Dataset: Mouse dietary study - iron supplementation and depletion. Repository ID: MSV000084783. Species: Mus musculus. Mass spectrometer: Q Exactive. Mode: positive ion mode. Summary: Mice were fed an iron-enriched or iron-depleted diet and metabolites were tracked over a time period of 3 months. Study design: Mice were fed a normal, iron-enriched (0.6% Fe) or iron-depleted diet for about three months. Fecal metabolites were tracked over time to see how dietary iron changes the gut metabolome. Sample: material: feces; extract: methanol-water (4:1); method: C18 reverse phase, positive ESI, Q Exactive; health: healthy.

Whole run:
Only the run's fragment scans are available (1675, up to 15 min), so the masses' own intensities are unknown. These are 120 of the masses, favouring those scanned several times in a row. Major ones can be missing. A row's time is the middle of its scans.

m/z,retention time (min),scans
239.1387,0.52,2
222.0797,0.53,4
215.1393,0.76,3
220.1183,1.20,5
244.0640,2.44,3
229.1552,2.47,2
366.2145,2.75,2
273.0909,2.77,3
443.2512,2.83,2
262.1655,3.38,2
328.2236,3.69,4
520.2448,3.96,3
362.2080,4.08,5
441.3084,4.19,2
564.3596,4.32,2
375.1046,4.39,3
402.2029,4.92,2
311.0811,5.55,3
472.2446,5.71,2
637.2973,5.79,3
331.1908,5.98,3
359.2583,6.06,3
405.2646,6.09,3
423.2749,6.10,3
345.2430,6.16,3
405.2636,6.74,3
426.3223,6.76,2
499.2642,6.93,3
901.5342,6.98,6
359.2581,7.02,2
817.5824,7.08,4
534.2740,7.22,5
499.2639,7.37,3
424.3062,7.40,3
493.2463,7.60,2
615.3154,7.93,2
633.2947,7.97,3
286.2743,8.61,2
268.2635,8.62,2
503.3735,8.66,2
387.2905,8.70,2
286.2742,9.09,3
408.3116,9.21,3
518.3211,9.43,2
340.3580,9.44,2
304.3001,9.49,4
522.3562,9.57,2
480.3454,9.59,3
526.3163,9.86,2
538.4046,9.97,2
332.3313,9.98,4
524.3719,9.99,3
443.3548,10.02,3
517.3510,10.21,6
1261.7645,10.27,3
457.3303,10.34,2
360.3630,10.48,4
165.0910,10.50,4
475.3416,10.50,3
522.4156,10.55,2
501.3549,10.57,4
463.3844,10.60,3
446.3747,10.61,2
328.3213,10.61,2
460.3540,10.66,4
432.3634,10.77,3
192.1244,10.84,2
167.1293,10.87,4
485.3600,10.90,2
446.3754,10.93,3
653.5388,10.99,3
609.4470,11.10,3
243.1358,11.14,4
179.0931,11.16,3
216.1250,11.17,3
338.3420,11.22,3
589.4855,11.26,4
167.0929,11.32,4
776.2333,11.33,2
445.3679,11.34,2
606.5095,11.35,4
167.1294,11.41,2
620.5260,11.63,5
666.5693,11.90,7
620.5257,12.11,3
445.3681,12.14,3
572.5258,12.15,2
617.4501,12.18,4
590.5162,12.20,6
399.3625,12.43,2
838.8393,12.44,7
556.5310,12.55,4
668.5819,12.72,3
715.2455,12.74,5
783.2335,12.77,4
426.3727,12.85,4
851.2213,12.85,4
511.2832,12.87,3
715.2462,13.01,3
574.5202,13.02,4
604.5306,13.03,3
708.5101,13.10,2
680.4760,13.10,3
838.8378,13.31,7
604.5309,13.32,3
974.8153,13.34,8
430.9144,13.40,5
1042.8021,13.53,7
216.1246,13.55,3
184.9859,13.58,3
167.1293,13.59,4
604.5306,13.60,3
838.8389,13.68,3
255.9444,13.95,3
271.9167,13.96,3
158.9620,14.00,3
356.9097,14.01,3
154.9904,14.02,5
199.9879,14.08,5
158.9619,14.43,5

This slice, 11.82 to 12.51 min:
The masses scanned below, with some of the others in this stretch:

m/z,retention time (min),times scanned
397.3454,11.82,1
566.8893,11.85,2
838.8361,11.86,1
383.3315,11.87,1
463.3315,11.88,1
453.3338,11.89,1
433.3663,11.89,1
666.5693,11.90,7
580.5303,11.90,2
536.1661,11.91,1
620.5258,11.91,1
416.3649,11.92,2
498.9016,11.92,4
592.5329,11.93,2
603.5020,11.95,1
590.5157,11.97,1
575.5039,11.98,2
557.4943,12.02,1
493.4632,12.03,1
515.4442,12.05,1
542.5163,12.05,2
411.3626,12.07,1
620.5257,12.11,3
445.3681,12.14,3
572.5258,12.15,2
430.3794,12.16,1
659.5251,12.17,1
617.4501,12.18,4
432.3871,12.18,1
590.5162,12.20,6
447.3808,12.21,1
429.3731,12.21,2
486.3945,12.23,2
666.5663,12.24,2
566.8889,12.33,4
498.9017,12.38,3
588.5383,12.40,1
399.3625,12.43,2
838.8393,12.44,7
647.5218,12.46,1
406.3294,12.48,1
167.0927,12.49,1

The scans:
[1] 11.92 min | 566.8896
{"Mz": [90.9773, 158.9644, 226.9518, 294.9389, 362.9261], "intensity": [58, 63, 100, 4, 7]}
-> Likely salt cluster ion. Confidence 0.80.

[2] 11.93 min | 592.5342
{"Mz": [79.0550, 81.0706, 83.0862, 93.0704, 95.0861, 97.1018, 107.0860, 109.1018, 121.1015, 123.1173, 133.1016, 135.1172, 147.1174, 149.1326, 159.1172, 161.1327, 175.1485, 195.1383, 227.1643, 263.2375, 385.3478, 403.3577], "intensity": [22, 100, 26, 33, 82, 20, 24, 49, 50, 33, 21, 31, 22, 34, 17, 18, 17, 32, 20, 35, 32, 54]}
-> Small ions: 161.1327 C12H17+, 159.1172 C12H15+, 149.1326 C11H17+, 147.1174 C11H15+, 135.1172 C10H15+, 133.1016 C10H13+, 123.1173 C9H15+, 121.1015 C9H13+, 109.1018 C8H13+, 107.0860 C8H11+, 97.1018 C7H13+, 95.0861 C7H11+, 93.0704 C7H9+, 83.0862 C6H11+, 81.0706 C6H9+, 79.0550 C6H7+.

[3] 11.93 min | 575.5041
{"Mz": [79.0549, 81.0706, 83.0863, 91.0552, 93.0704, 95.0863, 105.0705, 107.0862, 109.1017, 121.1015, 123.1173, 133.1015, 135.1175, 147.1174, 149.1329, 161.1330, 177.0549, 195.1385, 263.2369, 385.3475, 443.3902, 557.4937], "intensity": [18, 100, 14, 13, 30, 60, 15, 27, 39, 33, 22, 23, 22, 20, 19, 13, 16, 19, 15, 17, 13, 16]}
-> Likely formula C37H68O5 ([M+H-H2O]+, ion C37H67O4+). Confidence 0.87. Likely class: Glycerolipids.
Peak assignments: 79.0549 C6H7+; 81.0706 C6H9+; 83.0863 C6H11+; 91.0552 C7H7+; 93.0704 C7H9+; 95.0863 C7H11+; 105.0705 C8H9+; 107.0862 C8H11+; 109.1017 C8H13+; 121.1015 C9H13+; 123.1173 C9H15+; 133.1015 C10H13+; 135.1175 C10H15+; 147.1174 C11H15+; 149.1329 C11H17+; 161.1330 C12H17+; 177.0549 C10H9O3+; 195.1385 C12H19O2+; 263.2369 C18H31O+; 385.3475 C27H45O+ (C10H22O3 lost); 443.3902 C30H51O2+ (C7H16O2 lost); 557.4937 C37H65O3+ (H2O lost)

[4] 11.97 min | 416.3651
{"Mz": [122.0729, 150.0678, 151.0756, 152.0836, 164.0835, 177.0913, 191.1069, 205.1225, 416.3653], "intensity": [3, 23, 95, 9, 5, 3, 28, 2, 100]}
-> Formula candidates: C24H51NO2P+ 0.14.

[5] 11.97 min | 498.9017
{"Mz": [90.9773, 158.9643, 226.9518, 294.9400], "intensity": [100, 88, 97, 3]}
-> Likely salt cluster ion. Confidence 0.96.

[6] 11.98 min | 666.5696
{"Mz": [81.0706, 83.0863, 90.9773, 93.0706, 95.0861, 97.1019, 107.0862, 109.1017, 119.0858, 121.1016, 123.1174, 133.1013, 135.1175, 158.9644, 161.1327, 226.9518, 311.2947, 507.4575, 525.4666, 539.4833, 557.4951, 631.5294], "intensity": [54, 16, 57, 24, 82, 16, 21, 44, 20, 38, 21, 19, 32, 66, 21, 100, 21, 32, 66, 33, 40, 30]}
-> Tentative composition C40H76NO6+. Confidence 0.69.
Peak assignments: 81.0706 C6H9+; 83.0863 C6H11+; 93.0706 C7H9+; 95.0861 C7H11+; 97.1019 C7H13+; 107.0862 C8H11+; 109.1017 C8H13+; 119.0858 C9H11+; 121.1016 C9H13+; 123.1174 C9H15+; 133.1013 C10H13+; 135.1175 C10H15+; 161.1327 C12H17+; 311.2947 C20H39O2+; 539.4833 C37H63O2+; 557.4951 C37H65O3+; 631.5294 C40H71O5+ (H2O + NH3 lost)

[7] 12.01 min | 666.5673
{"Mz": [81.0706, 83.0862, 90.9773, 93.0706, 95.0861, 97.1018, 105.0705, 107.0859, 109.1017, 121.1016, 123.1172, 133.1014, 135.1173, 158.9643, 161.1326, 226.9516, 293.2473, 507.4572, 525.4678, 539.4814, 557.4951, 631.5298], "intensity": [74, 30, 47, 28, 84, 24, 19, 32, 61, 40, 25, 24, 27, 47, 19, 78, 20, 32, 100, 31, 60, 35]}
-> Tentative composition C40H76NO6+. Confidence 0.69.
Peak assignments: 81.0706 C6H9+; 83.0862 C6H11+; 93.0706 C7H9+; 95.0861 C7H11+; 97.1018 C7H13+; 105.0705 C8H9+; 107.0859 C8H11+; 109.1017 C8H13+; 121.1016 C9H13+; 123.1172 C9H15+; 133.1014 C10H13+; 135.1173 C10H15+; 161.1326 C12H17+; 293.2473 C19H33O2+; 539.4814 C37H63O2+; 557.4951 C37H65O3+; 631.5298 C40H71O5+ (H2O + NH3 lost)

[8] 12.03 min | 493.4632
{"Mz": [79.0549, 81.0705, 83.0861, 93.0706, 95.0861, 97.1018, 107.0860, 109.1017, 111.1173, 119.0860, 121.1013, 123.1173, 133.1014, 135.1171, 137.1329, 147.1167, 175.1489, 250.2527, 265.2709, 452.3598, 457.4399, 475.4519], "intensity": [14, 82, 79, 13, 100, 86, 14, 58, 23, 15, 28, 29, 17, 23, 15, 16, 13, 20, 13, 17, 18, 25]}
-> Tentative composition C32H61O3+. Confidence 0.53.
Peak assignments: 79.0549 C6H7+; 81.0705 C6H9+; 83.0861 C6H11+; 93.0706 C7H9+; 95.0861 C7H11+; 97.1018 C7H13+; 107.0860 C8H11+; 109.1017 C8H13+; 111.1173 C8H15+; 119.0860 C9H11+; 121.1013 C9H13+; 123.1173 C9H15+; 133.1014 C10H13+; 135.1171 C10H15+; 137.1329 C10H17+; 147.1167 C11H15+; 175.1489 C13H19+; 457.4399 C32H57O+ (2 H2O lost); 475.4519 C32H59O2+ (H2O lost)

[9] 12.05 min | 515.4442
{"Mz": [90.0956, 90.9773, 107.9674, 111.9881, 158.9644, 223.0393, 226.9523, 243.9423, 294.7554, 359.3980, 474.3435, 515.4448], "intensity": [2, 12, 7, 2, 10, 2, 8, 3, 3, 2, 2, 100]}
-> The ion is C32H60NaO3+. This ion alone may not settle the call.

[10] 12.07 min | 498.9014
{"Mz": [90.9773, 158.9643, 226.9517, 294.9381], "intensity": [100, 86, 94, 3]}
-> Likely salt cluster ion. Confidence 0.96.

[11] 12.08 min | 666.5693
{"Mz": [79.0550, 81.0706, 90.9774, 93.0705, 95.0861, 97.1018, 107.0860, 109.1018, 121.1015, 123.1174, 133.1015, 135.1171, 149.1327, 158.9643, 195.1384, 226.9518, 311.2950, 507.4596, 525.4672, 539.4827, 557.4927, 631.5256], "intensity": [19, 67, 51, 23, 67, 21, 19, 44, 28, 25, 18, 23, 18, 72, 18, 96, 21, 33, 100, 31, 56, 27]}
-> Tentative composition C40H76NO6+. Confidence 0.69.
Peak assignments: 79.0550 C6H7+; 81.0706 C6H9+; 93.0705 C7H9+; 95.0861 C7H11+; 97.1018 C7H13+; 107.0860 C8H11+; 109.1018 C8H13+; 121.1015 C9H13+; 123.1174 C9H15+; 133.1015 C10H13+; 135.1171 C10H15+; 149.1327 C11H17+; 195.1384 C12H19O2+; 311.2950 C20H39O2+; 539.4827 C37H63O2+; 557.4927 C37H65O3+

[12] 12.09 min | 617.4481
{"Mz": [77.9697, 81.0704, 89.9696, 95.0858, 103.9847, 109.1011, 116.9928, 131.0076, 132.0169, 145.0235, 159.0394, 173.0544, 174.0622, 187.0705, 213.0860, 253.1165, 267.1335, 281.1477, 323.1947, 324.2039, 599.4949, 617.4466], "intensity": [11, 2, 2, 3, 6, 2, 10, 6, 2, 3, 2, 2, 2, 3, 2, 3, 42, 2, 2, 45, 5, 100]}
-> Small ions: 95.0858 C7H11+, 81.0704 C6H9+.

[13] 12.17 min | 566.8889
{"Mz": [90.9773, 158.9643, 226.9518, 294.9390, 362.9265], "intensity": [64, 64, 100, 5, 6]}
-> Likely salt cluster ion. Confidence 0.80.

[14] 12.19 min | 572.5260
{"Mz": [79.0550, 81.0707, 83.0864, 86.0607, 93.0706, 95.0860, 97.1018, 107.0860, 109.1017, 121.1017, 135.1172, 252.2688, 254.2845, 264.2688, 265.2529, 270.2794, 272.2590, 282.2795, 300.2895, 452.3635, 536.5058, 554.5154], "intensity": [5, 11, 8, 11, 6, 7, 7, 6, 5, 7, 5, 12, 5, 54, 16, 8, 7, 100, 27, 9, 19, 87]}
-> A weak lead: Cer 34:0;O4, C34H69NO5, [M+H]+. Confidence 0.57.
Peak assignments: 79.0550 C6H7+; 81.0707 C6H9+; 83.0864 C6H11+; 86.0607 C4H8NO+; 93.0706 C7H9+; 95.0860 C7H11+; 97.1018 C7H13+; 107.0860 C8H11+; 109.1017 C8H13+; 121.1017 C9H13+; 135.1172 C10H15+; 252.2688 C17H34N+; 254.2845 C17H36N+; 264.2688 C18H34N+; 265.2529 C18H33O+; 270.2794 C17H36NO+; 272.2590 C16H34NO2+; 282.2795 C18H36NO+; 300.2895 C18H38NO2+; 536.5058 C34H66NO3+ (2 H2O lost); 554.5154 C34H68NO4+ (H2O lost)

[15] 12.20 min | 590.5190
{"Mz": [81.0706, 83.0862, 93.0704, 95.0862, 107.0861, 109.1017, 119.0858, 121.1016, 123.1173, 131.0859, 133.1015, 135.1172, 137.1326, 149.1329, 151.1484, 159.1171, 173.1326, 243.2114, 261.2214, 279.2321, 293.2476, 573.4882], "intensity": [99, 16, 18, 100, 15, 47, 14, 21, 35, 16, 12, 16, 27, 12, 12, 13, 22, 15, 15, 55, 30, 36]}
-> Likely formula C37H64O4 ([M+NH4]+, ion C37H68NO4+). Confidence 0.81.
Possible structures for C37H64O4 [M+NH4]+ (probability): octadeca-9,12-dienoyloxymethyl octadeca-9,12-dienoate, CCCCCC=CCC=CCCCCCCCC(=O)OCOC(=O)CCCCCCCC=CCC=CCCCCC 6%; CCCCCC=CCC=CCCCCCCCC(=O)OC(C=CCC=CCCCCCC)CCCCCCC(=O)O 4%; not listed 90%
Peak assignments: 81.0706 C6H9+; 83.0862 C6H11+; 93.0704 C7H9+; 95.0862 C7H11+; 107.0861 C8H11+; 109.1017 C8H13+; 119.0858 C9H11+; 121.1016 C9H13+; 123.1173 C9H15+; 131.0859 C10H11+; 133.1015 C10H13+; 135.1172 C10H15+; 137.1326 C10H17+; 149.1329 C11H17+; 151.1484 C11H19+; 159.1171 C12H15+; 173.1326 C13H17+; 243.2114 C18H27+; 261.2214 C18H29O+; 279.2321 C18H31O2+; 293.2476 C19H33O2+; 573.4882 C37H65O4+ (NH3 lost)

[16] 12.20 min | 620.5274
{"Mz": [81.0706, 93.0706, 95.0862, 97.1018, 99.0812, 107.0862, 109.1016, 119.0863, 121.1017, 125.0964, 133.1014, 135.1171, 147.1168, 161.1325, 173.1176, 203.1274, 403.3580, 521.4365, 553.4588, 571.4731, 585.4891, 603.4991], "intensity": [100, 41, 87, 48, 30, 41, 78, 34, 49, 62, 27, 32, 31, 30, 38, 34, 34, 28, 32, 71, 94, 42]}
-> Tentative composition C38H70NO5+. Confidence 0.65.
Peak assignments: 81.0706 C6H9+; 93.0706 C7H9+; 95.0862 C7H11+; 97.1018 C7H13+; 99.0812 C6H11O+; 107.0862 C8H11+; 109.1016 C8H13+; 119.0863 C9H11+; 121.1017 C9H13+; 125.0964 C8H13O+; 133.1014 C10H13+; 135.1171 C10H15+; 147.1168 C11H15+; 161.1325 C12H17+; 173.1176 C9H17O3+; 203.1274 C10H19O4+; 403.3580 C27H47O2+; 521.4365 C36H57O2+; 571.4731 C37H63O4+; 585.4891 C38H65O4+ (H2O + NH3 lost); 603.4991 C38H67O5+ (NH3 lost)

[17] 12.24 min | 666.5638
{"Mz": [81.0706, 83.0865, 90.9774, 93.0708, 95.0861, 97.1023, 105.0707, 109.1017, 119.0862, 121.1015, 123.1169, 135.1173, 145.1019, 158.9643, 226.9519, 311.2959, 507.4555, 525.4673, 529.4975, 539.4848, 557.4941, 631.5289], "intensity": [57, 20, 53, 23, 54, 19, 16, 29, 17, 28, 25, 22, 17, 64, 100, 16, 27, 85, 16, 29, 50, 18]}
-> Tentative composition C40H76NO6+. Confidence 0.69.
Peak assignments: 81.0706 C6H9+; 83.0865 C6H11+; 93.0708 C7H9+; 95.0861 C7H11+; 97.1023 C7H13+; 105.0707 C8H9+; 109.1017 C8H13+; 119.0862 C9H11+; 121.1015 C9H13+; 123.1169 C9H15+; 135.1173 C10H15+; 145.1019 C11H13+; 311.2959 C20H39O2+; 529.4975 C36H65O2+ (C4H11NO4 lost); 539.4848 C37H63O2+; 557.4941 C37H65O3+; 631.5289 C40H71O5+ (H2O + NH3 lost)

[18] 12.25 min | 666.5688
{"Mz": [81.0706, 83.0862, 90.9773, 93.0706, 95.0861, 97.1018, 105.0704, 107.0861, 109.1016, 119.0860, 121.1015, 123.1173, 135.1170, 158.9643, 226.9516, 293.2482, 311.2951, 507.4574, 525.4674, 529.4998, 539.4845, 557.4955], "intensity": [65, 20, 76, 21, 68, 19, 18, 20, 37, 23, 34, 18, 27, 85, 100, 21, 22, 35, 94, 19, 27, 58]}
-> Tentative composition C40H76NO6+. Confidence 0.69.
Peak assignments: 81.0706 C6H9+; 83.0862 C6H11+; 93.0706 C7H9+; 95.0861 C7H11+; 97.1018 C7H13+; 105.0704 C8H9+; 107.0861 C8H11+; 109.1016 C8H13+; 119.0860 C9H11+; 121.1015 C9H13+; 123.1173 C9H15+; 135.1170 C10H15+; 293.2482 C19H33O2+; 311.2951 C20H39O2+; 529.4998 C36H65O2+ (C4H11NO4 lost); 539.4845 C37H63O2+; 557.4955 C37H65O3+

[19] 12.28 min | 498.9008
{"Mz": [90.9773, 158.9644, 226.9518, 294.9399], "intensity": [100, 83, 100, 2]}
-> Likely salt cluster ion. Confidence 0.96.

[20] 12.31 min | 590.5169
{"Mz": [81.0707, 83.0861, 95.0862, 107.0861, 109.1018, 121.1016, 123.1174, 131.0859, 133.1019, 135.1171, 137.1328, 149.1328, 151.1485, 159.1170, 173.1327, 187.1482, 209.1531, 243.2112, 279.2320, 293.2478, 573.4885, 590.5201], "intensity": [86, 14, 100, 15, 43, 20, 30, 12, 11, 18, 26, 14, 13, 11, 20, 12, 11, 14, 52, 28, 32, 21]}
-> Likely formula C37H64O4 ([M+NH4]+, ion C37H68NO4+). Confidence 0.81.
Possible structures for C37H64O4 [M+NH4]+ (probability): octadeca-9,12-dienoyloxymethyl octadeca-9,12-dienoate, CCCCCC=CCC=CCCCCCCCC(=O)OCOC(=O)CCCCCCCC=CCC=CCCCCC 6%; CCCCCC=CCC=CCCCCCCCC(=O)OC(C=CCC=CCCCCCC)CCCCCCC(=O)O 4%; not listed 90%
Peak assignments: 81.0707 C6H9+; 83.0861 C6H11+; 95.0862 C7H11+; 107.0861 C8H11+; 109.1018 C8H13+; 121.1016 C9H13+; 123.1174 C9H15+; 131.0859 C10H11+; 133.1019 C10H13+; 135.1171 C10H15+; 137.1328 C10H17+; 149.1328 C11H17+; 151.1485 C11H19+; 159.1170 C12H15+; 173.1327 C13H17+; 187.1482 C14H19+; 209.1531 C13H21O2+; 243.2112 C18H27+; 279.2320 C18H31O2+; 293.2478 C19H33O2+; 573.4885 C37H65O4+ (NH3 lost); 590.5201 C37H68NO4+ precursor

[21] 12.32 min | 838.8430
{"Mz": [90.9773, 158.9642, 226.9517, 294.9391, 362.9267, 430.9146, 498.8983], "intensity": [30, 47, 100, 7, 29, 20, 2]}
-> Likely salt cluster ion. This scan alone may not settle the call. Confidence 0.74.

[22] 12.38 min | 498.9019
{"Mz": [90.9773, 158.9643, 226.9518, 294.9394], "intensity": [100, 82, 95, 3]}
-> Likely salt cluster ion. Confidence 0.96.

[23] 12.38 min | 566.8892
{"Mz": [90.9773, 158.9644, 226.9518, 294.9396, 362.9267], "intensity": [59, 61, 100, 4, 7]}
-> Likely salt cluster ion. Confidence 0.80.

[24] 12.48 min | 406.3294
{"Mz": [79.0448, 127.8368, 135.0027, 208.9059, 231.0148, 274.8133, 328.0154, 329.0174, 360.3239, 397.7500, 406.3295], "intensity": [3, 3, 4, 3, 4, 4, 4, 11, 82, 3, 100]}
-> The ion is C23H45NNaO3+. This scan alone may not settle the call. Confidence 0.90.
Possible structures for C23H45NO3 [M+Na]+ (probability): Serinolamide A, CCCCCCCCCCCCCC=CCCC(=O)N(C)C(CO)COC 21%; 11-(dodecanoylamino)undecanoic acid, CCCCCCCCCCCC(=O)NCCCCCCCCCCC(=O)O 4%; not listed 75%
Peak assignments: 360.3239 C22H43NNaO+ (CH2O2 lost); 406.3295 C23H45NNaO3+ precursor

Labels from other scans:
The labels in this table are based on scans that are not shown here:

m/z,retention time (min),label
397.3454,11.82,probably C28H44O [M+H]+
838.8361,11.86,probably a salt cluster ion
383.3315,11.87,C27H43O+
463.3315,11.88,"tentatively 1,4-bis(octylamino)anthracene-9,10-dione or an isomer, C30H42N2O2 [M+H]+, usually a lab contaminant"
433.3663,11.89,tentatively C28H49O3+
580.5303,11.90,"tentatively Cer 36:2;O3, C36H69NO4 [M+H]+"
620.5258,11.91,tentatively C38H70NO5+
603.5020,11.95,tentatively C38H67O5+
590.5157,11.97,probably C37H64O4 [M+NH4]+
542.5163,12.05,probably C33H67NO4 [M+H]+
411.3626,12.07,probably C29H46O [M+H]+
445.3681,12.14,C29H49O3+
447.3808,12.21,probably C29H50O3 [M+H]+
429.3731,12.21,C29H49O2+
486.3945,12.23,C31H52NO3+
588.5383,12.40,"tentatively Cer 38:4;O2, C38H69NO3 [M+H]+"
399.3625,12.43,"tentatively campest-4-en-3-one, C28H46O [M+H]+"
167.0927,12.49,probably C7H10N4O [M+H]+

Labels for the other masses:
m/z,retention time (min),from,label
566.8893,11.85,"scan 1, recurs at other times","probably a salt cluster ion (perhaps background, or a peak's tail)"
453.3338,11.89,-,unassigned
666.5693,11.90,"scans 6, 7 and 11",tentatively C40H76NO6+
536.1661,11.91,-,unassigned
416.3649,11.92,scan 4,unassigned
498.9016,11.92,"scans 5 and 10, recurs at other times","probably a salt cluster ion (perhaps background, or a peak's tail)"
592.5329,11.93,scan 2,unassigned
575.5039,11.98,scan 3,probably C37H68O5 [M+H-H2O]+
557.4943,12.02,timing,probably [M+H-2H2O]+ of the molecule that gives 575.5039 (C37H68O5)
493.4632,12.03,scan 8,tentatively C32H61O3+
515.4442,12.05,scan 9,probably C32H60NaO3+
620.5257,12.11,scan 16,tentatively C38H70NO5+
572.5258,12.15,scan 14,"tentatively Cer 34:0;O4, C34H69NO5 [M+H]+"
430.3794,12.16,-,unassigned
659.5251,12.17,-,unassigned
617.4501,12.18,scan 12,unassigned
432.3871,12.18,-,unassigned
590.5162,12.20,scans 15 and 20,probably C37H64O4 [M+NH4]+
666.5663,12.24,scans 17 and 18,tentatively C40H76NO6+
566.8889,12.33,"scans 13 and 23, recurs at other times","probably a salt cluster ion (perhaps background, or a peak's tail)"
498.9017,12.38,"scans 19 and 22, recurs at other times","probably a salt cluster ion (perhaps background, or a peak's tail)"
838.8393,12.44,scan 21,probably a salt cluster ion
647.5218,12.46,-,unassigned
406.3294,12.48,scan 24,probably C23H45NNaO3+

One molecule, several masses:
- At 11.98 min, 2 masses probably come from one molecule, C37H68O5: 575.5039 [M+H-H2O]+ and 557.4943 [M+H-2H2O]+.